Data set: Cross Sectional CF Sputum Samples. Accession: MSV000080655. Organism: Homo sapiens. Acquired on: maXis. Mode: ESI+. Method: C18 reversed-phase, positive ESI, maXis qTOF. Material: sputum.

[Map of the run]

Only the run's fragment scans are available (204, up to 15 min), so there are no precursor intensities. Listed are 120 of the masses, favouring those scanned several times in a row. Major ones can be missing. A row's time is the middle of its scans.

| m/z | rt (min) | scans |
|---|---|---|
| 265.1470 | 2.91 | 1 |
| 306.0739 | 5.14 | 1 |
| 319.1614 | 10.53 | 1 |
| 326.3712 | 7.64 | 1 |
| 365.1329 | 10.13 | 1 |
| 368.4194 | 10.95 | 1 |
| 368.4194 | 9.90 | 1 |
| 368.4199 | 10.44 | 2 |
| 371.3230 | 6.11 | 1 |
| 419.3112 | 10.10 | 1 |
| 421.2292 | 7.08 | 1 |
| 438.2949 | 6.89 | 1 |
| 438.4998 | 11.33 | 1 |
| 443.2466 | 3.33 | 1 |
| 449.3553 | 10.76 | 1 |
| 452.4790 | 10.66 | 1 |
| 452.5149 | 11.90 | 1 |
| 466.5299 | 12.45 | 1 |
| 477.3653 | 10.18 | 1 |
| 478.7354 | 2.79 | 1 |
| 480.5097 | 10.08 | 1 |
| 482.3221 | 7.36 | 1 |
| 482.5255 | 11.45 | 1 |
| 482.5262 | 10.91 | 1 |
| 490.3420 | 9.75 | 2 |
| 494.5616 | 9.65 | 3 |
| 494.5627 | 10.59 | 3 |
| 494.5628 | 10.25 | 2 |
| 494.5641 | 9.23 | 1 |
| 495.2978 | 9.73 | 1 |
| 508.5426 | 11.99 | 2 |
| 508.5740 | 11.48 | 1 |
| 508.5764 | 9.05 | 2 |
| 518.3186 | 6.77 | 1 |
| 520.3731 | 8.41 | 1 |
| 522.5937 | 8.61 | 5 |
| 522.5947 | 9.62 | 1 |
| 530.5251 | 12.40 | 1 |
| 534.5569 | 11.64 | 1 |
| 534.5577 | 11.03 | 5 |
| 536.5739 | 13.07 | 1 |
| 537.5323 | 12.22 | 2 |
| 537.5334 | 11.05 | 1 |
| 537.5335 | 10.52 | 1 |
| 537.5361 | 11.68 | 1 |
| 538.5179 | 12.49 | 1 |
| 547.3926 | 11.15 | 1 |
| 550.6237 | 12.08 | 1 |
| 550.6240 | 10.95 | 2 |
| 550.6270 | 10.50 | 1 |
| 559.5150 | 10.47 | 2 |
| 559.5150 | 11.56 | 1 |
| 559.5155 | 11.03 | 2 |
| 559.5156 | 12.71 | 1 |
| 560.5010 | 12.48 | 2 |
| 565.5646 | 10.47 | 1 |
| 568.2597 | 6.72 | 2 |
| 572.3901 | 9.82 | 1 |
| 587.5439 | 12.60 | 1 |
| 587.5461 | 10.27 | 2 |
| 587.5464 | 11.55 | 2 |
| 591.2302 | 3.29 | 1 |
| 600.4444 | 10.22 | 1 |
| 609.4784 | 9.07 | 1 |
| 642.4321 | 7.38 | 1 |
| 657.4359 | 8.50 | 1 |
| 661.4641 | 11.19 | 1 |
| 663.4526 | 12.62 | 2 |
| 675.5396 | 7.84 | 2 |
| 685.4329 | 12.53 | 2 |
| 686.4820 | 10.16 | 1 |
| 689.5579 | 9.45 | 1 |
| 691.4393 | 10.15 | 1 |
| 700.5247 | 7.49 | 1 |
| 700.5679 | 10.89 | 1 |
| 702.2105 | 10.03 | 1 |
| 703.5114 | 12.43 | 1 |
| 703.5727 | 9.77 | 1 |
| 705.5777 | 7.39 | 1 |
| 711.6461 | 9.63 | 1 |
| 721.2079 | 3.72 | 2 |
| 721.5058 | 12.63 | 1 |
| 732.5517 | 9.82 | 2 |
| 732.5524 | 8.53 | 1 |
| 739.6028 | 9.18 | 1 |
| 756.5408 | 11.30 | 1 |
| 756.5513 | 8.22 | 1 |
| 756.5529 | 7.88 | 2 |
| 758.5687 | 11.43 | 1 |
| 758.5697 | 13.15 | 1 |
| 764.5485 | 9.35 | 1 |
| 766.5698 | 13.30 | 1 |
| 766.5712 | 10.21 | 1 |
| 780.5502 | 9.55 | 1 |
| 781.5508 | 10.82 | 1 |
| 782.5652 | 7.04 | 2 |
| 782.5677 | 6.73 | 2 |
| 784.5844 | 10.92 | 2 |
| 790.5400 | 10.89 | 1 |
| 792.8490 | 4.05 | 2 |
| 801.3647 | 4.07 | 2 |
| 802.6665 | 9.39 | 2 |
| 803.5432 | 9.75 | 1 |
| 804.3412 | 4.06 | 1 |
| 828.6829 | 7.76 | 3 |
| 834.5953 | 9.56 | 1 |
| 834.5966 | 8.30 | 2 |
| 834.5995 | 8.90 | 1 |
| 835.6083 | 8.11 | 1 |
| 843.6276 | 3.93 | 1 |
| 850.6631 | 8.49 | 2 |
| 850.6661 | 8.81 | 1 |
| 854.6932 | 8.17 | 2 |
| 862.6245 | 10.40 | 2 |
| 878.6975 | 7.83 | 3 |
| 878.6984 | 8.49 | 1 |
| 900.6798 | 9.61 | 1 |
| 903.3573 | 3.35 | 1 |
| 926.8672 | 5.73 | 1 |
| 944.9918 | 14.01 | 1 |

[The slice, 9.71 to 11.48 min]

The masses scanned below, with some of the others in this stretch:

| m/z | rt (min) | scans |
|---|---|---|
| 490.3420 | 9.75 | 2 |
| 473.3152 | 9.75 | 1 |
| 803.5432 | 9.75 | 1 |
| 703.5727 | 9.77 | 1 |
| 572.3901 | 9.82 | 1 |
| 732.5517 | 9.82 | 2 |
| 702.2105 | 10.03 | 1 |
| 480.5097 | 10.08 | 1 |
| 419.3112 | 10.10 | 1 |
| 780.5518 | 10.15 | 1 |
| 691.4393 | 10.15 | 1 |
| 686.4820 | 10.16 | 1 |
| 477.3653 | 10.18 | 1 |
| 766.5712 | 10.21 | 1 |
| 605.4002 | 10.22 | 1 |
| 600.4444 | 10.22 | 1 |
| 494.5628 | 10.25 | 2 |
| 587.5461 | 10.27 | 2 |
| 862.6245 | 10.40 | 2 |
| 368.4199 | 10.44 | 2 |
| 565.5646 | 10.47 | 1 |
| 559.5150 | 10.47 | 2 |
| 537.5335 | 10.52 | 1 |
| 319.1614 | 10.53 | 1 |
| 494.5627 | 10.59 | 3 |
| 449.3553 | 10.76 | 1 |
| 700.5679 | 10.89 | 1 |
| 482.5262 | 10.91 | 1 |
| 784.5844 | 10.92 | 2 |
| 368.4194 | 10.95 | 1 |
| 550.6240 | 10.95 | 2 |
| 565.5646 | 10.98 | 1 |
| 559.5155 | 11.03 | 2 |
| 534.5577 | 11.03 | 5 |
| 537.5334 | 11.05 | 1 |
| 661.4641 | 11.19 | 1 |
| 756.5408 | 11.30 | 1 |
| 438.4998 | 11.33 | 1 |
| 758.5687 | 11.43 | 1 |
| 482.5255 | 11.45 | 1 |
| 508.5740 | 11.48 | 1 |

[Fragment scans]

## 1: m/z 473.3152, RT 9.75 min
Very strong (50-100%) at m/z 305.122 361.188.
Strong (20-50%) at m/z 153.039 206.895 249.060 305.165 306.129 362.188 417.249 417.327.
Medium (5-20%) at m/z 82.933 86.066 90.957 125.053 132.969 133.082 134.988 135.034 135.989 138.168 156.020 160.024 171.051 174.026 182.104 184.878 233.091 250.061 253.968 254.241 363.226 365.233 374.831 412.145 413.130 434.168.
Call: Ion formula probably C29H46O3P+. A better scan would help confirm this. Much of the strong signal is not assigned to this ion.

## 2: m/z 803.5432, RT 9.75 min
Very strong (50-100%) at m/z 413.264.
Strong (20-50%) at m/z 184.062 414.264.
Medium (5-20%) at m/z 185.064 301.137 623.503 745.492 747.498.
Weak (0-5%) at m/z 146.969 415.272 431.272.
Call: Ion formula C48H76NaO8+; adduct and structure open.
Annotated peaks:
  413.264: C24H38NaO4+

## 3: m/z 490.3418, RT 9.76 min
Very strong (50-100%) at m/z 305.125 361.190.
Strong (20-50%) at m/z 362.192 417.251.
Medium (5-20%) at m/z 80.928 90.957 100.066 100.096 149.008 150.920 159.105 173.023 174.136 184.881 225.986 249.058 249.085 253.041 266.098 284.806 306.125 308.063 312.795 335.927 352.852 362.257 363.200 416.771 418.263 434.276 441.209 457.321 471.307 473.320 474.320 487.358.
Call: Ion formula probably C29H49NO3P+. A better scan would help confirm this.

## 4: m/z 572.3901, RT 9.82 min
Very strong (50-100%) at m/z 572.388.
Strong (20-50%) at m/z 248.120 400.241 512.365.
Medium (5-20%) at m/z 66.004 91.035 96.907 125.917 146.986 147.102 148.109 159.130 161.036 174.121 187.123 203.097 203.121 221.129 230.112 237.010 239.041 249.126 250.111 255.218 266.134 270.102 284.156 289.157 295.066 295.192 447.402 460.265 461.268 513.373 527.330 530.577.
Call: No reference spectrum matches. No confident formula. Precursor loses C2H7N to 527.330.

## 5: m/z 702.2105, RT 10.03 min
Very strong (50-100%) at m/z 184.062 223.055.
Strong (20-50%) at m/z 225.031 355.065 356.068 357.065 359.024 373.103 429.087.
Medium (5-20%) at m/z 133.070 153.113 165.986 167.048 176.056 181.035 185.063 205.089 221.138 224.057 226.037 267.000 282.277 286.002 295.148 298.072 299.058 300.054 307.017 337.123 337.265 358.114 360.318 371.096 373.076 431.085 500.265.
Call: C30H35F3N3O13+ fits the precursor's mass; [M+H]+ of C30H34F3N3O13. Structure not assigned.
Annotated peaks:
  176.056: C6H10NO5+
  181.035: C5H9O7+
  184.062: C5H11FNO5+
  221.138: C10H21O5+

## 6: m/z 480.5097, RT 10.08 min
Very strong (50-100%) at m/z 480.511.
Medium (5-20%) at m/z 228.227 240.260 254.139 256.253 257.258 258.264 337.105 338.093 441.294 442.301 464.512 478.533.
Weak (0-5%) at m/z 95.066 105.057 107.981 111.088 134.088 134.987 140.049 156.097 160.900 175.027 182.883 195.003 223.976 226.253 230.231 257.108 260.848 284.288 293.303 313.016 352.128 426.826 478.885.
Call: Ion formula probably C32H66NO+. A better scan would help confirm this.

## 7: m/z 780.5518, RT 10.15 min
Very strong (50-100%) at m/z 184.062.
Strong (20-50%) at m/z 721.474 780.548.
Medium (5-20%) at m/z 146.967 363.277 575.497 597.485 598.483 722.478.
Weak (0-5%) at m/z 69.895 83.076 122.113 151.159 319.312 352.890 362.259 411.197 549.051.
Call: Likely formula C42H80NO8P ([M+Na]+, ion C42H80NNaO8P+). Class: Glycerophospholipids.
Annotated peaks:
  721.474: C39H71NaO8P+ (loss of C3H9N)
  780.548: C42H80NNaO8P+ precursor

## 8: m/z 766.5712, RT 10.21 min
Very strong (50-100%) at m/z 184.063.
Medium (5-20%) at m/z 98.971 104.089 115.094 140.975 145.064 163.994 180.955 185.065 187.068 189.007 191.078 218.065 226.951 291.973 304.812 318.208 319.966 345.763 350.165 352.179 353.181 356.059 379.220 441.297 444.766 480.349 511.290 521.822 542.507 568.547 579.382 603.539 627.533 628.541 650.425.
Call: Ion formula probably C44H81NO7P+. A better scan would help confirm this.

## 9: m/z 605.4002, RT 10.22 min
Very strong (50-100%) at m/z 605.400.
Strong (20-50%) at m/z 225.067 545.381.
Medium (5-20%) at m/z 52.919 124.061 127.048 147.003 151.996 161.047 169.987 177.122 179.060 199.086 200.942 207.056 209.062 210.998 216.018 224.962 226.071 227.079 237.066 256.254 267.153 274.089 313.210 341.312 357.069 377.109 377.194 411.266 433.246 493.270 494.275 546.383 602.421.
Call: Ion formula probably C33H58NaO8+. A better scan would help confirm this.

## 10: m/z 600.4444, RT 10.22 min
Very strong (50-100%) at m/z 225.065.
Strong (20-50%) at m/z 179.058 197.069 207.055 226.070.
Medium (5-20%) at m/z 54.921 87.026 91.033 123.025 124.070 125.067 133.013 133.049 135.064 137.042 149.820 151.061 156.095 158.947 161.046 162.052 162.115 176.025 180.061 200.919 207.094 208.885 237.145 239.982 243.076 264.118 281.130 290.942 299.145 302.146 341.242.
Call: Ion formula probably C33H62NO8+. A better scan would help confirm this.

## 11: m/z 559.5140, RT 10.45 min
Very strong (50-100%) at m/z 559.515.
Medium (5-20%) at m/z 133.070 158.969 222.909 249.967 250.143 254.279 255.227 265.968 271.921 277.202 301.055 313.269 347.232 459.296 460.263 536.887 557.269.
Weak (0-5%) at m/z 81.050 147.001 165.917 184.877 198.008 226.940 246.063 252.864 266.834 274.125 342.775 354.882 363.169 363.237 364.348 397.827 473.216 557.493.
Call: Ion formula probably C34H68N2NaO2+. Another ion of the same compound would help confirm this.

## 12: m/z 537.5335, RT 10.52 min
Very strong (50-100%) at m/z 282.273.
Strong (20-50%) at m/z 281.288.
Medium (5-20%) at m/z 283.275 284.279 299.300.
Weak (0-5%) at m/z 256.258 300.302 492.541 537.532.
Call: Ion formula probably C34H69N2O2+. A better scan would help confirm this. Much of the strong signal is not assigned to this ion.

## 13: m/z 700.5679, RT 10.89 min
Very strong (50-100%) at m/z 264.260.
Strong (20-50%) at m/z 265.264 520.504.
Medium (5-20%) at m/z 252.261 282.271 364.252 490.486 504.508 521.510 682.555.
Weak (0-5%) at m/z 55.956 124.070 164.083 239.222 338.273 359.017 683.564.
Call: Ion formula C40H78NO8+; adduct and structure open. A better scan would help confirm this. Much of the strong signal is not assigned to this ion.

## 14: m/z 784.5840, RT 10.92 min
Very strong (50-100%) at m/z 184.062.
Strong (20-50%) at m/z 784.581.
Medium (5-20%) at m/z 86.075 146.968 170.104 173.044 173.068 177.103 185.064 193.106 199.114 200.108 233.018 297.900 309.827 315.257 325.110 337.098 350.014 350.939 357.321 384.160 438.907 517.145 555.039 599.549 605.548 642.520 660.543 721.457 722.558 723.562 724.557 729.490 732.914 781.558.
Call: Ion formula probably C44H83NO8P+. A better scan would help confirm this.

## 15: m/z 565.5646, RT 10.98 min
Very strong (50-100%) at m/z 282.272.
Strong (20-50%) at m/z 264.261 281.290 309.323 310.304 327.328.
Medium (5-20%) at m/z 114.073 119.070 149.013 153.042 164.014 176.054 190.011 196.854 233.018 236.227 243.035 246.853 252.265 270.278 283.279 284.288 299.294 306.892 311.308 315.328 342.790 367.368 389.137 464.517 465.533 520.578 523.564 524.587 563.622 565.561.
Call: Ion formula probably C36H73N2O2+. This spectrum alone may not be enough to confirm it. Much of the strong signal is not assigned to this ion.

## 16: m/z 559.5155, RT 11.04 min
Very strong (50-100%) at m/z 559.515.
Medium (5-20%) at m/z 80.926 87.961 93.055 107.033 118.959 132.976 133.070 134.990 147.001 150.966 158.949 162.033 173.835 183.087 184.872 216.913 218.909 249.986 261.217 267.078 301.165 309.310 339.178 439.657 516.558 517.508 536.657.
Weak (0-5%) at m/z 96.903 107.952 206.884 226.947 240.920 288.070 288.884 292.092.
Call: Ion formula probably C34H68N2NaO2+. Another ion of the same compound would help confirm this.

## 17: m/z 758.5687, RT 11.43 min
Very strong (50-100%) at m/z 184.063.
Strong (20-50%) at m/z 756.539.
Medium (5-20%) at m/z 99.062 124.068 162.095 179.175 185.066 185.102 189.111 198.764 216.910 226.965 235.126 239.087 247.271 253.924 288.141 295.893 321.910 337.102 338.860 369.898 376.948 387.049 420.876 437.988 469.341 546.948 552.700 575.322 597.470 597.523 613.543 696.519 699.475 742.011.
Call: Ion formula probably C42H81NO8P+. A better scan would help confirm this. Much of the strong signal is not assigned to this ion.

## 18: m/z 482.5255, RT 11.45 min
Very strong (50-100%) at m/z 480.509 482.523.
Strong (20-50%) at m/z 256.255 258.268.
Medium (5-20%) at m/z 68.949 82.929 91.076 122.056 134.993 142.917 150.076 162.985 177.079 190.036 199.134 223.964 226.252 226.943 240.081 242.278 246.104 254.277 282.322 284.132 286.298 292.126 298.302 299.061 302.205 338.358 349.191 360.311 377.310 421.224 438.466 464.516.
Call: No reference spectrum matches. No confident formula. Precursor loses H2O to 464.516.

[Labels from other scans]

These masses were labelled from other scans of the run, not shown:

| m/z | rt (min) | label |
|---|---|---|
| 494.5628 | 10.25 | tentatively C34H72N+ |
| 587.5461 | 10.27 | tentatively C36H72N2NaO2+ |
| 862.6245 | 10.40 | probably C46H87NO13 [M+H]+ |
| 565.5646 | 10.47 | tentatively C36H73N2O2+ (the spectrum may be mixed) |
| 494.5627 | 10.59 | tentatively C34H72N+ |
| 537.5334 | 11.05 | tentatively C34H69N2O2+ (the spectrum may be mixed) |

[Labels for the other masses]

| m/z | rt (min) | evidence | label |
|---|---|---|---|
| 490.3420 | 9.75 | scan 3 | tentatively C29H49NO3P+ |
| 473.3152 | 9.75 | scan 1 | tentatively C29H46O3P+ (the spectrum may be mixed) |
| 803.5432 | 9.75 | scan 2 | C48H76NaO8+ |
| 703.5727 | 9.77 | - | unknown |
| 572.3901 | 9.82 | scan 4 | unknown |
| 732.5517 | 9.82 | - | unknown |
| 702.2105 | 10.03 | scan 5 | probably C30H34F3N3O13 [M+H]+ |
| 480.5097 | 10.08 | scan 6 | tentatively C32H66NO+ |
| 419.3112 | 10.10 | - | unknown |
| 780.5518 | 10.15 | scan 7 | probably C42H80NO8P [M+Na]+ |
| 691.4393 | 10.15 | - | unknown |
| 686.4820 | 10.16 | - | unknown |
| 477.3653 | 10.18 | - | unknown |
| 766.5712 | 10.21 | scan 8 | tentatively C44H81NO7P+ |
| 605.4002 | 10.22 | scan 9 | tentatively C33H58NaO8+ |
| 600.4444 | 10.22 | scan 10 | tentatively C33H62NO8+ |
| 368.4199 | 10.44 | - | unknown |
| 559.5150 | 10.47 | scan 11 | tentatively C34H68N2NaO2+ |
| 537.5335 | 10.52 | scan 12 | tentatively C34H69N2O2+ (the spectrum may be mixed) |
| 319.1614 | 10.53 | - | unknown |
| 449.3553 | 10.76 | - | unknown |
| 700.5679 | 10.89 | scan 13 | probably C40H78NO8+ (the spectrum may be mixed) |
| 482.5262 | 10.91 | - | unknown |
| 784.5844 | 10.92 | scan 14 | tentatively C44H83NO8P+ |
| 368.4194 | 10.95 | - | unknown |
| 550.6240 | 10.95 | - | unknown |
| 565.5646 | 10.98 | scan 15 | tentatively C36H73N2O2+ (the spectrum may be mixed) |
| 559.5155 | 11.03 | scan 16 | tentatively C34H68N2NaO2+ |
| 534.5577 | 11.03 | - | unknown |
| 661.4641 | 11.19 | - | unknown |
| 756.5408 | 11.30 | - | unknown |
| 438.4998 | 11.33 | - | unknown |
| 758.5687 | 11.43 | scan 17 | tentatively C42H81NO8P+ (the spectrum may be mixed) |
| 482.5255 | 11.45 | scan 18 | unknown |
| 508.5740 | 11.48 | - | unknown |